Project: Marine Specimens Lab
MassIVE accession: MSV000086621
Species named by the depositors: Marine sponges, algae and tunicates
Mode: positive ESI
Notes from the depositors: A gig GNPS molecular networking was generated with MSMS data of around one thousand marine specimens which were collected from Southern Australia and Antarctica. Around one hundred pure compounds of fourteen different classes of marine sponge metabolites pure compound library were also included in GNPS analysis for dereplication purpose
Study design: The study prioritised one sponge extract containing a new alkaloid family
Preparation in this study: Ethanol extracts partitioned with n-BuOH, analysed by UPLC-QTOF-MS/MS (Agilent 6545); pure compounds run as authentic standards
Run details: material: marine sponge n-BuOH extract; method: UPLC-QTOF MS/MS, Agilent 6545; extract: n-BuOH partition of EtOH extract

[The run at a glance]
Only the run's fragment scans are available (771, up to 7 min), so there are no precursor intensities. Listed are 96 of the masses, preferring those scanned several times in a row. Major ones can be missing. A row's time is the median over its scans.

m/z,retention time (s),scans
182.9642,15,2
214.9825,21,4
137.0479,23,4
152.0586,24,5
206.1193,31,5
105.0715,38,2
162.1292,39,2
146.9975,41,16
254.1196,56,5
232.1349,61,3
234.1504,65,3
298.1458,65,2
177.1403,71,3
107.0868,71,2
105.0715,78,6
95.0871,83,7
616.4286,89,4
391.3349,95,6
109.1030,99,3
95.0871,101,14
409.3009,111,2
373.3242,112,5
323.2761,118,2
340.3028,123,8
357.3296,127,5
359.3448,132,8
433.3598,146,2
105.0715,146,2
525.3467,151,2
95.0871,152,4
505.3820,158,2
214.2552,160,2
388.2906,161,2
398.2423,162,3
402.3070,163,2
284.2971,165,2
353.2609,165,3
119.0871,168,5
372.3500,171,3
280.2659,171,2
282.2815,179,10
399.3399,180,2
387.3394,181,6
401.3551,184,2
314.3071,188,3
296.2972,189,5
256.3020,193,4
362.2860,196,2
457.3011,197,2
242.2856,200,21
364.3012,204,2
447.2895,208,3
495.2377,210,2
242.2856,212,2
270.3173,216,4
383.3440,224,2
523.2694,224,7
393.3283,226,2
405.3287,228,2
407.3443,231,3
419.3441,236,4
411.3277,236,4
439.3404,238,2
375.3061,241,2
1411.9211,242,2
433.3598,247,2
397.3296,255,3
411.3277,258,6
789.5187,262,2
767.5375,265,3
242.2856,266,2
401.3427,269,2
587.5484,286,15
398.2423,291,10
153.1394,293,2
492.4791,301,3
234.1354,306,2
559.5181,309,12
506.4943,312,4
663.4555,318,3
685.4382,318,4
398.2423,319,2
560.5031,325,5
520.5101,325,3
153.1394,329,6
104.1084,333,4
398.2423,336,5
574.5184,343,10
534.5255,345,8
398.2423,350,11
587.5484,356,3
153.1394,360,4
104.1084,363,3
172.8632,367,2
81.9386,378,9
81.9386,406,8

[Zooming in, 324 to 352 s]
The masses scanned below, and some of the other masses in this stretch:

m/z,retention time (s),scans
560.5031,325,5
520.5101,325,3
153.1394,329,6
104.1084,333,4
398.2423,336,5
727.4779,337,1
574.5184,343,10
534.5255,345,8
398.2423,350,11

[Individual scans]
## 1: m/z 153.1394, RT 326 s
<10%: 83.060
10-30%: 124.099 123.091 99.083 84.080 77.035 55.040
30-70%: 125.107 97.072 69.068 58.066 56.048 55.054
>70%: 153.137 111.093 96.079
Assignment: The ion is C9H17N2+.
Fragment ions: 55.054 C4H7+ (loss of C5H10N2); 56.048 C3H6N+ (loss of C6H11N); 58.066 C3H8N+ (loss of C6H9N); 83.060 C4H7N2+ (loss of C5H10); 84.080 C5H10N+ (loss of C4H7N); 111.093 C6H11N2+ (loss of C3H6); 123.091 C7H11N2+ (loss of C2H6); 125.107 C7H13N2+ (loss of C2H4); 153.137 C9H17N2+ (precursor)

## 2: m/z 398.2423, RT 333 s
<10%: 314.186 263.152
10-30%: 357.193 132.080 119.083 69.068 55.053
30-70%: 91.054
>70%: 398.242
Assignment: Ion formula probably C23H32N3O3+. A better scan would help confirm this.
Fragment ions: 55.053 C4H7+; 91.054 C7H7+; 132.080 C9H10N+; 314.186 C18H24N3O2+ (loss of C5H8O); 398.242 C23H32N3O3+ (precursor)

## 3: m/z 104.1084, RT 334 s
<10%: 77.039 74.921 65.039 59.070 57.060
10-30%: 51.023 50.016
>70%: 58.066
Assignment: Fragments with one fitting formula: 58.066 C3H8N+. Formula: undetermined. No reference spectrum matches.

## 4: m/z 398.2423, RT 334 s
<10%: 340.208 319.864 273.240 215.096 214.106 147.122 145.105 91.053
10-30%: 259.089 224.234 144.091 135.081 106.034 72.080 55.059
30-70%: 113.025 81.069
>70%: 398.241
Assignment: Ion formula probably C23H32N3O3+. A better scan would help confirm this.
Fragment ions: 72.080 C4H10N+; 81.069 C6H9+; 91.053 C7H7+; 135.081 C9H11O+; 398.241 C23H32N3O3+ (precursor)

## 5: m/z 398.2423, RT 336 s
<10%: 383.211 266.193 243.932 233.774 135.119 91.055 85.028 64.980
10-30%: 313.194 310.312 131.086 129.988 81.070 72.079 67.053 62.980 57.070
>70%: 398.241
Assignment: Ion formula probably C23H32N3O3+. A better scan would help confirm this.
Fragment ions: 57.070 C4H9+; 67.053 C5H7+; 72.079 C4H10N+; 81.070 C6H9+; 85.028 C4H5O2+; 91.055 C7H7+; 131.086 C10H11+; 398.241 C23H32N3O3+ (precursor)

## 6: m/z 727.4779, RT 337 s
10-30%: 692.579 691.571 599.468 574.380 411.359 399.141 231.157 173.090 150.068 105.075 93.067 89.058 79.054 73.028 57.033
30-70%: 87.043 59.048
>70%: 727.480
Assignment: Fragments with one fitting formula: 87.043 C4H7O2+, 73.028 C3H5O2+, 59.048 C3H7O+, 57.033 C3H5O+. Formula: undetermined. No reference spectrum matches.

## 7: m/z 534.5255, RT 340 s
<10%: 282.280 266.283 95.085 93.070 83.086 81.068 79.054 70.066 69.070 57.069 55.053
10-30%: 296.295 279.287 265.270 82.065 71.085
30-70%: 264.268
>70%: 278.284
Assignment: [M+H-H2O]+ of Cer 35:1;O2, C35H69NO3 (rule-based lipid annotation).
Fragment ions: 55.053 C4H7+; 57.069 C4H9+; 69.070 C5H9+; 70.066 C4H8N+; 71.085 C5H11+; 79.054 C6H7+; 82.065 C5H8N+; 83.086 C6H11+; 93.070 C7H9+; 95.085 C7H11+; 264.268 C18H34N+; 266.283 C18H36N+; 278.284 C19H36N+; 282.280 C18H36NO+; 296.295 C19H38NO+

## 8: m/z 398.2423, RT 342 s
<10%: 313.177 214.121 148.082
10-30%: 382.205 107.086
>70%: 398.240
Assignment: Ion formula probably C23H32N3O3+. A better scan would help confirm this.
Fragment ions: 107.086 C8H11+; 214.121 C14H16NO+; 313.177 C20H25O3+ (loss of C3H7N3); 398.240 C23H32N3O3+ (precursor)

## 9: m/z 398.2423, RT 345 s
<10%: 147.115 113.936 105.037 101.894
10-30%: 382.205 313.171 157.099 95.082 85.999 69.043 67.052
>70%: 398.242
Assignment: Ion formula probably C23H32N3O3+. A better scan would help confirm this.
Fragment ions: 69.043 C3H5N2+; 313.171 C22H21N2+; 398.242 C23H32N3O3+ (precursor)

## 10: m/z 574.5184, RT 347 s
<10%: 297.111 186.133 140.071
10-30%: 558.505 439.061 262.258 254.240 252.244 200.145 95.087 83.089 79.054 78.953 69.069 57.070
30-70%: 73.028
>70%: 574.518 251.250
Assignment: Fragments with one fitting formula: 95.087 C7H11+, 73.028 C3H5O2+, 69.069 C5H9+, 57.070 C4H9+. Formula: undetermined. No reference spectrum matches.

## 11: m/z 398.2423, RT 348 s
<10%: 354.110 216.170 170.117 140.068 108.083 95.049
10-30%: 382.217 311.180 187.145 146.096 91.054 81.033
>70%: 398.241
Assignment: Ion formula probably C23H32N3O3+. A better scan would help confirm this.
Fragment ions: 81.033 C5H5O+; 91.054 C7H7+; 95.049 C6H7O+; 146.096 C10H12N+; 170.117 C9H16NO2+; 187.145 C9H19N2O2+; 216.170 C10H22N3O2+; 398.241 C23H32N3O3+ (precursor)

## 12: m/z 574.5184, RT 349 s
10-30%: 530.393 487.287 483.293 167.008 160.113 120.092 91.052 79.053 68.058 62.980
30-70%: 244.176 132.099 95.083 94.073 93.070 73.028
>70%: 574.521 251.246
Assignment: Fragments with one fitting formula: 160.113 C11H14N+, 93.070 C7H9+, 73.028 C3H5O2+. Formula: undetermined. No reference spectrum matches.

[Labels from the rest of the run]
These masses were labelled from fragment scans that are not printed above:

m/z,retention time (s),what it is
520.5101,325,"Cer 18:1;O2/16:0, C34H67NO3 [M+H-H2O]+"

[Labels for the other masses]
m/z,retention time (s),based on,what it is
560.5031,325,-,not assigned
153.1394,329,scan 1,C9H17N2+
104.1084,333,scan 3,not assigned
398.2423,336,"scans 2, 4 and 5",tentatively C23H32N3O3+
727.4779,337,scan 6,not assigned
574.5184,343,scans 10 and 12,not assigned
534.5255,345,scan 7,"Cer 35:1;O2, C35H69NO3 [M+H-H2O]+"
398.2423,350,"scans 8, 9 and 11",tentatively C23H32N3O3+